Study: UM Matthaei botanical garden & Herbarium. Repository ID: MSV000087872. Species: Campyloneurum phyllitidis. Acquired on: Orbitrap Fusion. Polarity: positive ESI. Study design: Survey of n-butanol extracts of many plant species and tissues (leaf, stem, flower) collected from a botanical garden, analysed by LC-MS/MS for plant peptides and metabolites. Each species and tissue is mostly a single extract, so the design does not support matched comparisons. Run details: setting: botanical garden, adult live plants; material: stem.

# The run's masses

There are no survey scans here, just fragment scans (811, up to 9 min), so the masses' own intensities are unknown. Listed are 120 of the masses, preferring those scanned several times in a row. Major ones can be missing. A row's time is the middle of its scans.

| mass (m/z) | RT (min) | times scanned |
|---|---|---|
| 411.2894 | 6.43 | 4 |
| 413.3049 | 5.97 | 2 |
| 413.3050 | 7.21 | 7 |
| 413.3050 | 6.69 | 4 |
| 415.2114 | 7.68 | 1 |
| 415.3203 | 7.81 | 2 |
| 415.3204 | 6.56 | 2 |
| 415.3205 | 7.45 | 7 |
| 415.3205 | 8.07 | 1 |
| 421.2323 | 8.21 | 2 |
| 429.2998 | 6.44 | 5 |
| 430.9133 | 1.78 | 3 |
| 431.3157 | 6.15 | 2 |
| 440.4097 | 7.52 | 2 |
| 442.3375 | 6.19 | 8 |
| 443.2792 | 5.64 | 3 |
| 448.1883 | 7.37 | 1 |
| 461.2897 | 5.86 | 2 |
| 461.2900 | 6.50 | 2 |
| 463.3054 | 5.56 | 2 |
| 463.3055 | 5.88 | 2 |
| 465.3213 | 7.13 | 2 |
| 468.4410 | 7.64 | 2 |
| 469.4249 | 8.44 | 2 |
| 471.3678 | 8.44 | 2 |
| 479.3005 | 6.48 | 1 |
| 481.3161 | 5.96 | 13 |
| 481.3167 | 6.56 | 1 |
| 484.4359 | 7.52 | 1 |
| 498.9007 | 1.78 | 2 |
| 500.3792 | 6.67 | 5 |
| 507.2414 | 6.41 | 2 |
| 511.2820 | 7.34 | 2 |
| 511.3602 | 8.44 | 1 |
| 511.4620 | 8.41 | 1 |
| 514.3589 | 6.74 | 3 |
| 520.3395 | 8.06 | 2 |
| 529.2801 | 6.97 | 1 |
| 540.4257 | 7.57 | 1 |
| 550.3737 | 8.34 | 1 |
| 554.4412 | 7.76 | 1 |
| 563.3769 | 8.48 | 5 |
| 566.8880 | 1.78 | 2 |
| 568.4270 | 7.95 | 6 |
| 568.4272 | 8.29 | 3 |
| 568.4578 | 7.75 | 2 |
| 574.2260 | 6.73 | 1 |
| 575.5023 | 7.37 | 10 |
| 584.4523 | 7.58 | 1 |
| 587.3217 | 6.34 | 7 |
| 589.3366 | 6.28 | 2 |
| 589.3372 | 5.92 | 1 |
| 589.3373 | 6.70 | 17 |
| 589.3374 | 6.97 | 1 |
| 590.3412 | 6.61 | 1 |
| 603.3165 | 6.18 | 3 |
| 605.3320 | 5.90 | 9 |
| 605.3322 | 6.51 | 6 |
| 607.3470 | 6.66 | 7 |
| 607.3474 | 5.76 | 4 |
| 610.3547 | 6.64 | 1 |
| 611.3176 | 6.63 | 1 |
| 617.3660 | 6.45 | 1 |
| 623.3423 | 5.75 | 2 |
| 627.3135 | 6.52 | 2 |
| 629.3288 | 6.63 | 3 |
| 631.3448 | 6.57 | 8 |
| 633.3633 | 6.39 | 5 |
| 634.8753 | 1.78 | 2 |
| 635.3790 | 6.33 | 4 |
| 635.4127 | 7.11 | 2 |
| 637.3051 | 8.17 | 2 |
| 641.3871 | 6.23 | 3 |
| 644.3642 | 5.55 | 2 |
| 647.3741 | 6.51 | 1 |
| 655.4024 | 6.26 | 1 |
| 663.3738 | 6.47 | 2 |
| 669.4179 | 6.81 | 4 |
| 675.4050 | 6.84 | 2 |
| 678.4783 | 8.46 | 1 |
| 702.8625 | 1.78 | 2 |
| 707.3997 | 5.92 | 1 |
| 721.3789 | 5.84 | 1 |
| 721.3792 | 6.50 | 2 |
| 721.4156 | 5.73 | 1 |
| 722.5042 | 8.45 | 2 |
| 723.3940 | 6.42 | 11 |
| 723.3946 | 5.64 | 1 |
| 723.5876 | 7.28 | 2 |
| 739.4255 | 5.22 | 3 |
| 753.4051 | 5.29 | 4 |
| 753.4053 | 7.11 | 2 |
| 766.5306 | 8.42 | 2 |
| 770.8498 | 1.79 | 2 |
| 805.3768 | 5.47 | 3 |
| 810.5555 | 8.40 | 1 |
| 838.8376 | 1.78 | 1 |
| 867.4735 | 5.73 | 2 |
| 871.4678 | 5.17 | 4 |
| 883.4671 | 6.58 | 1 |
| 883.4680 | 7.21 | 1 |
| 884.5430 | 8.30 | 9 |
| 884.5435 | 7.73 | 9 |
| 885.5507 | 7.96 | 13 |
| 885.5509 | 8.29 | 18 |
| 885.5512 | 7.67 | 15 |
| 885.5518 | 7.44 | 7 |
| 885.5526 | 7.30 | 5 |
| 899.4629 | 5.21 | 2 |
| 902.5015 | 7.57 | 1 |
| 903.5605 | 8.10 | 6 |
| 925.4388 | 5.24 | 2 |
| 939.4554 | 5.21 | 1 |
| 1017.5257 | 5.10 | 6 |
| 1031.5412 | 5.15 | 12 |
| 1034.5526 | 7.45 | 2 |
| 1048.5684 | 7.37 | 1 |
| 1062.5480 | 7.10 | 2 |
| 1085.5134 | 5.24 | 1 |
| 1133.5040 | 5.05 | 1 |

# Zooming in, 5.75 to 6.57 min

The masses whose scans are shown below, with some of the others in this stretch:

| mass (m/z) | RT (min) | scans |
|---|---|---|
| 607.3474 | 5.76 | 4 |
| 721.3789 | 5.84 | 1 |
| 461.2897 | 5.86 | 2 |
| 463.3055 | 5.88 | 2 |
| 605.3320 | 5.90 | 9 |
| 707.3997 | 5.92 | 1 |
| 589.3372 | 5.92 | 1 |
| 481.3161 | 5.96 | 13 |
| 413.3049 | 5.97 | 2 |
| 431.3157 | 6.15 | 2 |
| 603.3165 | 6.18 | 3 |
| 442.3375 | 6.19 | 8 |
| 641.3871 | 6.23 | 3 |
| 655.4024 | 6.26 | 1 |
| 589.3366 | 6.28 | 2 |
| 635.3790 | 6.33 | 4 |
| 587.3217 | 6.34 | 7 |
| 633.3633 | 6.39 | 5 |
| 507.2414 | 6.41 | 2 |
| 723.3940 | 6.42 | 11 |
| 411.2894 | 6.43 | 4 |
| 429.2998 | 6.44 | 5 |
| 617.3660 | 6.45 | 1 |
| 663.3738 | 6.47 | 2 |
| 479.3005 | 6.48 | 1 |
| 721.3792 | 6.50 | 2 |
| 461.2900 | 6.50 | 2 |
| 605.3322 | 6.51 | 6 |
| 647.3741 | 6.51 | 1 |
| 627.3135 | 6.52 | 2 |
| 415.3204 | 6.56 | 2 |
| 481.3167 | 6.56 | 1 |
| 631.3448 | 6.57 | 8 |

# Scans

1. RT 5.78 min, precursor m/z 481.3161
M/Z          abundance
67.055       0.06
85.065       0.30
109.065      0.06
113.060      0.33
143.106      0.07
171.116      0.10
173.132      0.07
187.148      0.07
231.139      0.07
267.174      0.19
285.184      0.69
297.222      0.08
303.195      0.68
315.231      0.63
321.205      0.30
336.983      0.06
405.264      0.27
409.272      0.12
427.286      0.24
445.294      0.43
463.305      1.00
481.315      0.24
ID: The ion is C27H45O7+. (p = 1.00). Class: Steroids and steroid derivatives.
Peaks:
- 67.055: C5H7+
- 85.065: C5H9O+
- 109.065: C7H9O+
- 113.060: C6H9O2+
- 143.106: C8H15O2+
- 171.116: C13H15+
- 173.132: C13H17+
- 187.148: C14H19+
- 231.139: C15H19O2+
- 303.195: C19H27O3+
- 315.231: C21H31O2+
- 321.205: C19H29O4+
- 405.264: C24H37O5+ (loss of C3H8O2)
- 409.272: C27H37O3+
- 427.286: C27H39O4+ (loss of 3 H2O)
- 445.294: C27H41O5+ (loss of 2 H2O)
- 463.305: C27H43O6+ (loss of H2O)
- 481.315: precursor

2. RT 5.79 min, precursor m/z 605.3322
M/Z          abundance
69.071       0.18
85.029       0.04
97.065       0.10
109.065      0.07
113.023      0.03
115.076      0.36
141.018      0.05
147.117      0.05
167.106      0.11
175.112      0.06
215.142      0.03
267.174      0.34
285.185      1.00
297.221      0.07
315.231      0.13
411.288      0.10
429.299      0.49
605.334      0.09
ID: C33H49O10+; most likely C33H48O10 as [M+H]+. No structure assigned. (p = 0.85). Class: Steroids and steroid derivatives.
Peaks:
- 69.071: C5H9+
- 97.065: C6H9O+
- 109.065: C7H9O+
- 115.076: C6H11O2+
- 141.018: C6H5O4+
- 147.117: C11H15+
- 167.106: C10H15O2+
- 175.112: C12H15O+
- 267.174: C19H23O+
- 285.185: C19H25O2+
- 297.221: C21H29O+
- 315.231: C21H31O2+
- 411.288: C27H39O3+
- 429.299: C27H41O4+
- 605.334: precursor

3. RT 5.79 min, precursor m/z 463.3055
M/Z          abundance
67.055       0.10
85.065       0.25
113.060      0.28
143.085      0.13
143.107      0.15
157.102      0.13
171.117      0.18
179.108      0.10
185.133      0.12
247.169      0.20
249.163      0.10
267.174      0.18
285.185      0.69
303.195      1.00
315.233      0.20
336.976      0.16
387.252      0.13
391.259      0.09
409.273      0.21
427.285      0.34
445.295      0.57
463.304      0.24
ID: The ion is C27H43O6+. (p = 1.00). Class: Steroids and steroid derivatives.
Peaks:
- 67.055: C5H7+
- 85.065: C5H9O+
- 113.060: C6H9O2+
- 143.085: C11H11+
- 143.107: C8H15O2+
- 157.102: C12H13+
- 171.117: C13H15+
- 179.108: C11H15O2+
- 185.133: C14H17+
- 247.169: C16H23O2+
- 285.185: C19H25O2+
- 303.195: C19H27O3+
- 315.233: C21H31O2+
- 387.252: C24H35O4+ (loss of C3H8O2)
- 409.273: C27H37O3+ (loss of 3 H2O)
- 427.285: C27H39O4+ (loss of 2 H2O)
- 445.295: C27H41O5+ (loss of H2O)
- 463.304: precursor

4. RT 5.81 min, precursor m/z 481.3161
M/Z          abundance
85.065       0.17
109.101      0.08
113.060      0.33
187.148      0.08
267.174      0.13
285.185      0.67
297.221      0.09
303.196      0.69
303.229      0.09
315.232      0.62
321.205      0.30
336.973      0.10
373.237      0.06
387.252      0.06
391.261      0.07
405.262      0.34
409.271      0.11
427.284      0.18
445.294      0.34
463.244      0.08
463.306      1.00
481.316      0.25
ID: The ion is C27H45O7+. (p = 1.00). Class: Steroids and steroid derivatives.
Peaks:
- 85.065: C5H9O+
- 109.101: C8H13+
- 113.060: C6H9O2+
- 187.148: C14H19+
- 303.196: C19H27O3+
- 315.232: C21H31O2+
- 321.205: C19H29O4+
- 387.252: C24H35O4+
- 405.262: C24H37O5+ (loss of C3H8O2)
- 427.284: C27H39O4+ (loss of 3 H2O)
- 445.294: C27H41O5+ (loss of 2 H2O)
- 463.306: C27H43O6+ (loss of H2O)
- 481.316: precursor

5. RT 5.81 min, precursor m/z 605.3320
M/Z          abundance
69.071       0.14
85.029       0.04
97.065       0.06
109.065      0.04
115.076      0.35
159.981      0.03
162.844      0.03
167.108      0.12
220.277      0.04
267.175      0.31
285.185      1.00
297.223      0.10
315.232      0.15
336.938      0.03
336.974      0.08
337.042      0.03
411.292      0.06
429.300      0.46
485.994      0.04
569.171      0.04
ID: C33H49O10+; most likely C33H48O10 as [M+H]+. No structure assigned. (p = 0.85). Class: Steroids and steroid derivatives.
Peaks:
- 69.071: C5H9+
- 97.065: C6H9O+
- 115.076: C6H11O2+
- 167.108: C10H15O2+
- 267.175: C19H23O+
- 285.185: C19H25O2+
- 297.223: C21H29O+
- 315.232: C21H31O2+
- 411.292: C27H39O3+
- 429.300: C27H41O4+

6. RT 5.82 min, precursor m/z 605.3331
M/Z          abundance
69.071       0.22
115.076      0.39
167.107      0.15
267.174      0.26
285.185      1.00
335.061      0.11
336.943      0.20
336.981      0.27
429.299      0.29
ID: C33H49O10+; most likely C33H48O10 as [M+H]+. No structure assigned. (p = 0.81). Class: Steroids and steroid derivatives. This scan alone may not settle the call.
Peaks:
- 69.071: C5H9+
- 115.076: C6H11O2+
- 167.107: C10H15O2+
- 267.174: C19H23O+
- 285.185: C19H25O2+
- 429.299: C27H41O4+

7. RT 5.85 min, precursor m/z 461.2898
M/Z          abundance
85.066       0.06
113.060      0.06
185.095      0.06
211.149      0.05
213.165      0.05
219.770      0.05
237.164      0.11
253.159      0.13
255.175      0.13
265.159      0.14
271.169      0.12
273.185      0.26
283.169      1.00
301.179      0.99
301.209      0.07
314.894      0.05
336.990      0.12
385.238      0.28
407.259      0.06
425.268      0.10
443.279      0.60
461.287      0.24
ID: The ion is C27H41O6+. (p = 1.00).
Peaks:
- 85.066: C5H9O+
- 113.060: C6H9O2+
- 211.149: C16H19+
- 213.165: C16H21+
- 237.164: C18H21+
- 253.159: C18H21O+
- 255.175: C18H23O+
- 271.169: C18H23O2+
- 273.185: C18H25O2+
- 283.169: C19H23O2+
- 301.179: C19H25O3+
- 385.238: C24H33O4+ (loss of C3H8O2)
- 407.259: C27H35O3+ (loss of 3 H2O)
- 425.268: C27H37O4+ (loss of 2 H2O)
- 443.279: C27H39O5+ (loss of H2O)
- 461.287: precursor

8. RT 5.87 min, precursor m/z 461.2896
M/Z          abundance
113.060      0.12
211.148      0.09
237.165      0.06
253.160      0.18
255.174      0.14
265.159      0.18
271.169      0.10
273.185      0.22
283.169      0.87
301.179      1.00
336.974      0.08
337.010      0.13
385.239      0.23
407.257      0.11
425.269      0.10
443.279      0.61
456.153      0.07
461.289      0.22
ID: The ion is C27H41O6+. (p = 1.00).
Peaks:
- 113.060: C6H9O2+
- 211.148: C16H19+
- 237.165: C18H21+
- 253.160: C18H21O+
- 255.174: C18H23O+
- 271.169: C18H23O2+
- 273.185: C18H25O2+
- 283.169: C19H23O2+
- 301.179: C19H25O3+
- 385.239: C24H33O4+ (loss of C3H8O2)
- 407.257: C27H35O3+ (loss of 3 H2O)
- 425.269: C27H37O4+ (loss of 2 H2O)
- 443.279: C27H39O5+ (loss of H2O)
- 461.289: precursor

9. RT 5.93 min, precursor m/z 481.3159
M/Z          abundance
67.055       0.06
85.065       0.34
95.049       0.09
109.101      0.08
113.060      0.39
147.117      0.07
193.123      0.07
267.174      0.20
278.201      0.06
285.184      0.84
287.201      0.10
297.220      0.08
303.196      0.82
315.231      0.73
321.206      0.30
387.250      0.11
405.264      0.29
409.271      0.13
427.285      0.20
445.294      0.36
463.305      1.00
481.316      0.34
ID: The ion is C27H45O7+. (p = 1.00). Class: Steroids and steroid derivatives.
Peaks:
- 67.055: C5H7+
- 85.065: C5H9O+
- 95.049: C6H7O+
- 109.101: C8H13+
- 113.060: C6H9O2+
- 147.117: C11H15+
- 193.123: C12H17O2+
- 287.201: C19H27O2+
- 303.196: C19H27O3+
- 315.231: C21H31O2+
- 321.206: C19H29O4+
- 405.264: C24H37O5+ (loss of C3H8O2)
- 427.285: C27H39O4+ (loss of 3 H2O)
- 445.294: C27H41O5+ (loss of 2 H2O)
- 463.305: C27H43O6+ (loss of H2O)
- 481.316: precursor

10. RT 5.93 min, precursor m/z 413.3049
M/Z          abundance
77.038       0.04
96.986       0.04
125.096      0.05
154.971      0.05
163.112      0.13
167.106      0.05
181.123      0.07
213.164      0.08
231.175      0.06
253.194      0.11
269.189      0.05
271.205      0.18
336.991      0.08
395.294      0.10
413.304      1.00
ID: The ion is C27H41O3+. (p = 0.95). Class: Steroids and steroid derivatives.
Candidates, with the chance of each:
- CC1COC23OC4CC5C6CCC7CC(=O)CCC7(C)C6CCC5(C)C4C2(C)C3C1 as [M+H]+: 0.30
- Episceptrumgenin, C=C1CCC2(OC1)OC1CC3C4CC=C5CC(O)CCC5(C)C4CCC3(C)C1C2C as [M+H]+: 0.20
- C=C1CCC2(OC1)OC1CC3C4CC=C5CCCC(O)C5(C)C4CCC3(C)C1C2C as [M+H]+: 0.16
- C=C1CCC2(OC1)OC1CC3C4CC(=O)C5CCCCC5(C)C4CCC3(C)C1C2C as [M+H]+: 0.10
- 1beta-Hydroxycrabbogenin, C=C1CCC2(OC1)OC1CC3C4CCC5CC(O)CC(O)C5(C)C4CCC3(C)C1C2C as [M+H-H2O]+: 0.08
- none of these: 0.16
Peaks:
- 77.038: C6H5+
- 125.096: C8H13O+
- 163.112: C11H15O+
- 167.106: C10H15O2+
- 181.123: C11H17O2+
- 213.164: C16H21+
- 231.175: C16H23O+
- 269.189: C19H25O+
- 271.205: C19H27O+
- 395.294: C27H39O2+ (loss of H2O)
- 413.304: precursor

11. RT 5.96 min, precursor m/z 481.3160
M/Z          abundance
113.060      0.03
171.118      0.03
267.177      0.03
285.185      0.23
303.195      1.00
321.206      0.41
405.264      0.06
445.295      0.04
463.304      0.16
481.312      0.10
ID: The ion is C27H45O7+. (p = 0.99). Class: Steroids and steroid derivatives.
Peaks:
- 303.195: C19H27O3+
- 321.206: C19H29O4+
- 405.264: C24H37O5+ (loss of C3H8O2)
- 463.304: C27H43O6+ (loss of H2O)
- 481.312: precursor

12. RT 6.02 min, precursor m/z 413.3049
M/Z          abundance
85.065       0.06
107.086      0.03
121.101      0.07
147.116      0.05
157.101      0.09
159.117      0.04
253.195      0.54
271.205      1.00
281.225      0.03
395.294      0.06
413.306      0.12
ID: The ion is C27H41O3+. (p = 1.00). Class: Steroids and steroid derivatives.
Candidates for C27H40O3 [M+H]+, with the chance of each:
- C=C1CCC2(OC1)OC1CC3C4CC=C5CCCC(O)C5(C)C4CCC3(C)C1C2C: 0.24
- Episceptrumgenin, C=C1CCC2(OC1)OC1CC3C4CC=C5CC(O)CCC5(C)C4CCC3(C)C1C2C: 0.19
- none of these: 0.57
Peaks:
- 85.065: C5H9O+
- 121.101: C9H13+
- 147.116: C11H15+
- 157.101: C12H13+
- 159.117: C12H15+
- 253.195: C19H25+
- 271.205: C19H27O+
- 395.294: C27H39O2+ (loss of H2O)
- 413.306: precursor

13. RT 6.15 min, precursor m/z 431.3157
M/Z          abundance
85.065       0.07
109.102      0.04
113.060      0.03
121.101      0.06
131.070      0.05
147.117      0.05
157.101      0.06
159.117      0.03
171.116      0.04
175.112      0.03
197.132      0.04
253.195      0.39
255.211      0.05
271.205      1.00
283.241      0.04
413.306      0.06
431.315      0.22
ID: The ion is C27H43O4+. (p = 1.00). Class: Steroids and steroid derivatives.
Peaks:
- 85.065: C5H9O+
- 121.101: C9H13+
- 131.070: C6H11O3+
- 147.117: C11H15+
- 157.101: C12H13+
- 253.195: C19H25+
- 255.211: C19H27+
- 271.205: C19H27O+
- 413.306: C27H41O3+ (loss of H2O)
- 431.315: precursor

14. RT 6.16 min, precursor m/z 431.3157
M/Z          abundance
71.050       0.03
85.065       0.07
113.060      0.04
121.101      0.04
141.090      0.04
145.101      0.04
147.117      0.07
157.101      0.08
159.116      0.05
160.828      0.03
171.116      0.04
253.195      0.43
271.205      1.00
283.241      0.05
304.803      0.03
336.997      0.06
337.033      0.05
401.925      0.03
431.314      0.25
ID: C27H43O4+; most likely C27H42O4 as [M+H]+. No structure assigned. (p = 0.95). Class: Steroids and steroid derivatives.
Candidates for C27H42O4 [M+H]+, with the chance of each:
- Nuatigenin, CC1C2C(CC3C4CC=C5CC(O)CCC5(C)C4CCC32C)OC12CCC(C)(CO)O2: 0.07
- Isonarthogenin, CC1C2C(CC3C4CC=C5CC(O)CCC5(C)C4CCC32C)OC12CCC(CO)CO2: 0.07
- CC1C2C(CC3C4CCC5CC(O)CCC5(C)C4C=CC32C)OC12CCC(C)(O)CO2: 0.07
- CC1COC2(OC3CC4C5CC=C6CC(O)CCC6(C)C5CCC4(C)C3C2C)C(O)C1: 0.05
- CC1C2C(CC3C4CC=C5CC(O)CCC5(C)C4CCC32C)OC12CC(C)(CO)CO2: 0.04
- none of these: 0.70
Peaks:
- 85.065: C5H9O+
- 113.060: C6H9O2+
- 147.117: C11H15+
- 157.101: C12H13+
- 159.116: C12H15+
- 253.195: C19H25+
- 271.205: C19H27O+
- 283.241: C21H31+
- 431.314: precursor

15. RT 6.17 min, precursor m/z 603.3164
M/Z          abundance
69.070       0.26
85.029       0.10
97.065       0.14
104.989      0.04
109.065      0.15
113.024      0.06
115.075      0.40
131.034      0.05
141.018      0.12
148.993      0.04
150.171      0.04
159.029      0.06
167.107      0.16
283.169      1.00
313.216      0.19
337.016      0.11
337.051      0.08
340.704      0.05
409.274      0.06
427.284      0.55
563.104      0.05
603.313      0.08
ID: The ion is C33H47O10+. (p = 0.94). Class: Steroids and steroid derivatives.
Peaks:
- 69.070: C5H9+
- 85.029: C4H5O2+
- 97.065: C6H9O+
- 109.065: C7H9O+
- 113.024: C5H5O3+
- 115.075: C6H11O2+
- 131.034: C5H7O4+
- 141.018: C6H5O4+
- 159.029: C6H7O5+
- 167.107: C10H15O2+
- 283.169: C19H23O2+
- 313.216: C21H29O2+
- 409.274: C27H37O3+
- 427.284: C27H39O4+
- 603.313: precursor

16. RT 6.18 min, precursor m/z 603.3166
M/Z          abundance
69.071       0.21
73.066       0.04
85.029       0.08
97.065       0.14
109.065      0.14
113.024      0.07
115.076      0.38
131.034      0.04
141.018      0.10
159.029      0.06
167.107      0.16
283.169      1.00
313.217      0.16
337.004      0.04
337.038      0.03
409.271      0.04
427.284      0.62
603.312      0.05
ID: The ion is C33H47O10+. (p = 0.94). Class: Steroids and steroid derivatives.
Peaks:
- 69.071: C5H9+
- 85.029: C4H5O2+
- 97.065: C6H9O+
- 109.065: C7H9O+
- 113.024: C5H5O3+
- 115.076: C6H11O2+
- 131.034: C5H7O4+
- 141.018: C6H5O4+
- 159.029: C6H7O5+
- 167.107: C10H15O2+
- 283.169: C19H23O2+
- 313.217: C21H29O2+
- 427.284: C27H39O4+
- 603.312: precursor

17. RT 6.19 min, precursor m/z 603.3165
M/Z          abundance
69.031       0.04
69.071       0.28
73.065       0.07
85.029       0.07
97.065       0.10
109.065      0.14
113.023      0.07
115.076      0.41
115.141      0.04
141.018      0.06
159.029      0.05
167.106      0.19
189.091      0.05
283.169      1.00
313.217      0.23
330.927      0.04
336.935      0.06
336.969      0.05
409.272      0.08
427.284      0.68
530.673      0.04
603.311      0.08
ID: The ion is C33H47O10+. (p = 0.94). Class: Steroids and steroid derivatives.
Peaks:
- 69.071: C5H9+
- 73.065: C4H9O+
- 85.029: C4H5O2+
- 97.065: C6H9O+
- 109.065: C7H9O+
- 113.023: C5H5O3+
- 115.076: C6H11O2+
- 141.018: C6H5O4+
- 159.029: C6H7O5+
- 167.106: C10H15O2+
- 189.091: C12H13O2+
- 283.169: C19H23O2+
- 313.217: C21H29O2+
- 427.284: C27H39O4+
- 603.311: precursor

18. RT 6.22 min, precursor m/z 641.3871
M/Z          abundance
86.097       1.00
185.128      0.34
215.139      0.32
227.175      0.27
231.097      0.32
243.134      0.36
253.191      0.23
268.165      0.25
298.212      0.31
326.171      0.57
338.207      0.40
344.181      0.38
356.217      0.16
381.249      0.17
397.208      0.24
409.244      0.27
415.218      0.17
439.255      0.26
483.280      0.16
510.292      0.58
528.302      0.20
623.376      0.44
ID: C30H53N6O9+; most likely C30H52N6O9 as [M+H]+. No structure assigned. (p = 0.99). Class: Carboxylic acids and derivatives.
Peaks:
- 86.097: C5H12N+
- 185.128: C9H17N2O2+
- 215.139: C10H19N2O3+
- 227.175: C12H23N2O2+
- 231.097: C9H15N2O5+
- 243.134: C11H19N2O4+
- 253.191: C14H25N2O2+
- 268.165: C13H22N3O3+
- 298.212: C15H28N3O3+
- 326.171: C15H24N3O5+
- 338.207: C17H28N3O4+
- 344.181: C15H26N3O6+
- 356.217: C17H30N3O5+
- 397.208: C18H29N4O6+
- 415.218: C18H31N4O7+
- 439.255: C21H35N4O6+
- 483.280: C23H39N4O7+
- 510.292: C24H40N5O7+
- 528.302: C24H42N5O8+
- 623.376: C30H51N6O8+ (loss of H2O)

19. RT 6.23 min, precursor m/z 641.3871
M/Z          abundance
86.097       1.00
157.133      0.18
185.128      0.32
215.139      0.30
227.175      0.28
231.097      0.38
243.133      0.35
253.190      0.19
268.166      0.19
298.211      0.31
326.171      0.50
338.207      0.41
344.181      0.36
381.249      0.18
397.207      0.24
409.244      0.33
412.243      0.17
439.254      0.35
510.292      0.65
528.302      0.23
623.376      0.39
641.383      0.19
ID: C30H53N6O9+; most likely C30H52N6O9 as [M+H]+. No structure assigned. (p = 0.99). Class: Carboxylic acids and derivatives.
Peaks:
- 86.097: C5H12N+
- 157.133: C8H17N2O+
- 185.128: C9H17N2O2+
- 215.139: C10H19N2O3+
- 227.175: C12H23N2O2+
- 231.097: C9H15N2O5+
- 243.133: C11H19N2O4+
- 253.190: C14H25N2O2+
- 268.166: C13H22N3O3+
- 326.171: C15H24N3O5+
- 338.207: C17H28N3O4+
- 344.181: C15H26N3O6+
- 397.207: C18H29N4O6+
- 439.254: C21H35N4O6+
- 510.292: C24H40N5O7+
- 528.302: C24H42N5O8+
- 623.376: C30H51N6O8+ (loss of H2O)
- 641.383: precursor

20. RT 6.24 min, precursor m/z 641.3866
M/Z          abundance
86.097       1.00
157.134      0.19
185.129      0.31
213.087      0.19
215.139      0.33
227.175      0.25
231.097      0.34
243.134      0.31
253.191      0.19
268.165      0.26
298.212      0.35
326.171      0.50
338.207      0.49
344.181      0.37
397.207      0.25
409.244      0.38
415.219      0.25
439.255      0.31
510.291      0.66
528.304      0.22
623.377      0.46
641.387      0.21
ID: C30H53N6O9+; most likely C30H52N6O9 as [M+H]+. No structure assigned. (p = 0.99). Class: Carboxylic acids and derivatives.
Peaks:
- 86.097: C5H12N+
- 157.134: C8H17N2O+
- 185.129: C9H17N2O2+
- 213.087: C9H13N2O4+
- 215.139: C10H19N2O3+
- 227.175: C12H23N2O2+
- 231.097: C9H15N2O5+
- 243.134: C11H19N2O4+
- 253.191: C14H25N2O2+
- 268.165: C13H22N3O3+
- 298.212: C15H28N3O3+
- 326.171: C15H24N3O5+
- 344.181: C15H26N3O6+
- 397.207: C18H29N4O6+
- 415.219: C18H31N4O7+
- 439.255: C21H35N4O6+
- 510.291: C24H40N5O7+
- 528.304: C24H42N5O8+
- 623.377: C30H51N6O8+ (loss of H2O)
- 641.387: precursor

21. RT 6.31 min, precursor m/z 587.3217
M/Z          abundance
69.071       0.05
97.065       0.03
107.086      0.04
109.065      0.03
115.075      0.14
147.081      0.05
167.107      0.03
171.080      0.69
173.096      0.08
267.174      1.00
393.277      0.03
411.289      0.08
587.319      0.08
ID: The ion is C33H47O9+. (p = 0.95). Class: Steroids and steroid derivatives.
Peaks:
- 69.071: C5H9+
- 115.075: C6H11O2+
- 147.081: C10H11O+
- 171.080: C12H11O+
- 173.096: C12H13O+
- 267.174: C19H23O+
- 411.289: C27H39O3+
- 587.319: precursor

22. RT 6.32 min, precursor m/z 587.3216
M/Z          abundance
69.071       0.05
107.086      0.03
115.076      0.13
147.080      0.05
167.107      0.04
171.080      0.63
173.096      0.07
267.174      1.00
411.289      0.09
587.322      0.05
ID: The ion is C33H47O9+. (p = 0.95). Class: Steroids and steroid derivatives.
Peaks:
- 69.071: C5H9+
- 115.076: C6H11O2+
- 147.080: C10H11O+
- 167.107: C10H15O2+
- 171.080: C12H11O+
- 173.096: C12H13O+
- 267.174: C19H23O+
- 411.289: C27H39O3+
- 587.322: precursor

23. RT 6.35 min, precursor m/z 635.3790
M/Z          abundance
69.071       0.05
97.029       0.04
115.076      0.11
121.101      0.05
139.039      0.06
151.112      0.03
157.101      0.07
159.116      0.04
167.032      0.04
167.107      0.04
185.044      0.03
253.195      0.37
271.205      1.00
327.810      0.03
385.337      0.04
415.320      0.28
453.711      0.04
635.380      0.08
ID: Tentative composition C35H55O10+. (p = 0.85).
Peaks:
- 69.071: C5H9+
- 97.029: C5H5O2+
- 115.076: C6H11O2+
- 121.101: C9H13+
- 139.039: C7H7O3+
- 157.101: C12H13+
- 167.107: C10H15O2+
- 253.195: C19H25+
- 271.205: C19H27O+
- 415.320: C27H43O3+
- 635.380: precursor

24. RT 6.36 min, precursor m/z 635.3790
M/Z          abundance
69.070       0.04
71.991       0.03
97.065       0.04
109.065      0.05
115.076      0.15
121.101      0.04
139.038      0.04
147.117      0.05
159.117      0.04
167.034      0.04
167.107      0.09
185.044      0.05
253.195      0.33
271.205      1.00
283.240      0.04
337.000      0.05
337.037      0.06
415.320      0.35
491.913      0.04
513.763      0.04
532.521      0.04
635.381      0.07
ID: Tentative composition C35H55O10+. (p = 0.85).
Peaks:
- 69.070: C5H9+
- 109.065: C7H9O+
- 115.076: C6H11O2+
- 121.101: C9H13+
- 139.038: C7H7O3+
- 147.117: C11H15+
- 159.117: C12H15+
- 167.107: C10H15O2+
- 185.044: C8H9O5+
- 253.195: C19H25+
- 271.205: C19H27O+
- 415.320: C27H43O3+
- 635.381: precursor

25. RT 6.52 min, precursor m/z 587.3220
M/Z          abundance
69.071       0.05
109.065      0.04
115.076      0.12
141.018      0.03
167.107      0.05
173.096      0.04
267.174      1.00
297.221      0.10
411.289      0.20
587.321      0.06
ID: The ion is C33H47O9+. (p = 0.95). Class: Steroids and steroid derivatives.
Peaks:
- 69.071: C5H9+
- 115.076: C6H11O2+
- 167.107: C10H15O2+
- 267.174: C19H23O+
- 297.221: C21H29O+
- 411.289: C27H39O3+
- 587.321: precursor

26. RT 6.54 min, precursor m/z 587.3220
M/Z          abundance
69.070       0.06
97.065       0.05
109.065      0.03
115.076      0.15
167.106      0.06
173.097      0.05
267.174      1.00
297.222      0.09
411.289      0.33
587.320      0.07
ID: The ion is C33H47O9+. (p = 0.95). Class: Steroids and steroid derivatives.
Peaks:
- 69.070: C5H9+
- 97.065: C6H9O+
- 115.076: C6H11O2+
- 167.106: C10H15O2+
- 173.097: C12H13O+
- 267.174: C19H23O+
- 297.222: C21H29O+
- 411.289: C27H39O3+
- 587.320: precursor

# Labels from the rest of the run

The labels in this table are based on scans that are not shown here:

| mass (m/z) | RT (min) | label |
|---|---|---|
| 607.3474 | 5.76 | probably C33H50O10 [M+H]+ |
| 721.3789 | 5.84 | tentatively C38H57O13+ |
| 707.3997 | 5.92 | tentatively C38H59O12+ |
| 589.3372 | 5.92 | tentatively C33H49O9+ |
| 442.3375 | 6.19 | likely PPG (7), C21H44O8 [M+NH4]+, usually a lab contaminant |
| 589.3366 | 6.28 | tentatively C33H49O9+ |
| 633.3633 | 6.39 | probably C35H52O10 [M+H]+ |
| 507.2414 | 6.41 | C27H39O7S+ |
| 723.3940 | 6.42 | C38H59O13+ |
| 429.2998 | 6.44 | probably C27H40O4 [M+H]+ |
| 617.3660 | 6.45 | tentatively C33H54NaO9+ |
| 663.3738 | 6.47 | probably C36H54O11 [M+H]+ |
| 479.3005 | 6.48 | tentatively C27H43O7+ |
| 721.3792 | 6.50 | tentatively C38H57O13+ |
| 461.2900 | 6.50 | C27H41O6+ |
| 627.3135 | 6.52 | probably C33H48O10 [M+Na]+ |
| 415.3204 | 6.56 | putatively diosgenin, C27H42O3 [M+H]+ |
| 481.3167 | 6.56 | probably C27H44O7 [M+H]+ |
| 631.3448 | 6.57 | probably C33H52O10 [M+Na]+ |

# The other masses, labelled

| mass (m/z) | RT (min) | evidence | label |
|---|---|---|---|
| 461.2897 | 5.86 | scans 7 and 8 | C27H41O6+ |
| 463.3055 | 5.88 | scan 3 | C27H43O6+ |
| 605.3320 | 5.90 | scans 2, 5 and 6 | probably C33H48O10 [M+H]+ |
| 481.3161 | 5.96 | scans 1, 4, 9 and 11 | C27H45O7+ |
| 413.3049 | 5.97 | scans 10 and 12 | C27H41O3+ |
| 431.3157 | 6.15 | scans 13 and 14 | probably C27H42O4 [M+H]+ |
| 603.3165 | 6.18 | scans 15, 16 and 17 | C33H47O10+ |
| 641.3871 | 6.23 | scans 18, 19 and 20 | probably C30H52N6O9 [M+H]+ |
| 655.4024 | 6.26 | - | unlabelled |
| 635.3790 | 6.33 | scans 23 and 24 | tentatively C35H55O10+ |
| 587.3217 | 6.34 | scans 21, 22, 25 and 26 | C33H47O9+ |
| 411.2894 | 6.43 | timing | probably [M+H-H2O]+ of the molecule that gives 429.2998 (C27H40O4) |
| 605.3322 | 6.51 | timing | probably [M+H]+ of the molecule that gives 627.3135 (C33H48O10) |
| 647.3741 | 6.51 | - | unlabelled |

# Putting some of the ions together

- At 6.44 min, 2 masses probably come from one molecule, C27H40O4: 429.2998 [M+H]+ and 411.2894 [M+H-H2O]+.
- At 6.52 min, 2 masses probably come from one molecule, C33H48O10: 627.3135 [M+Na]+ and 605.3322 [M+H]+.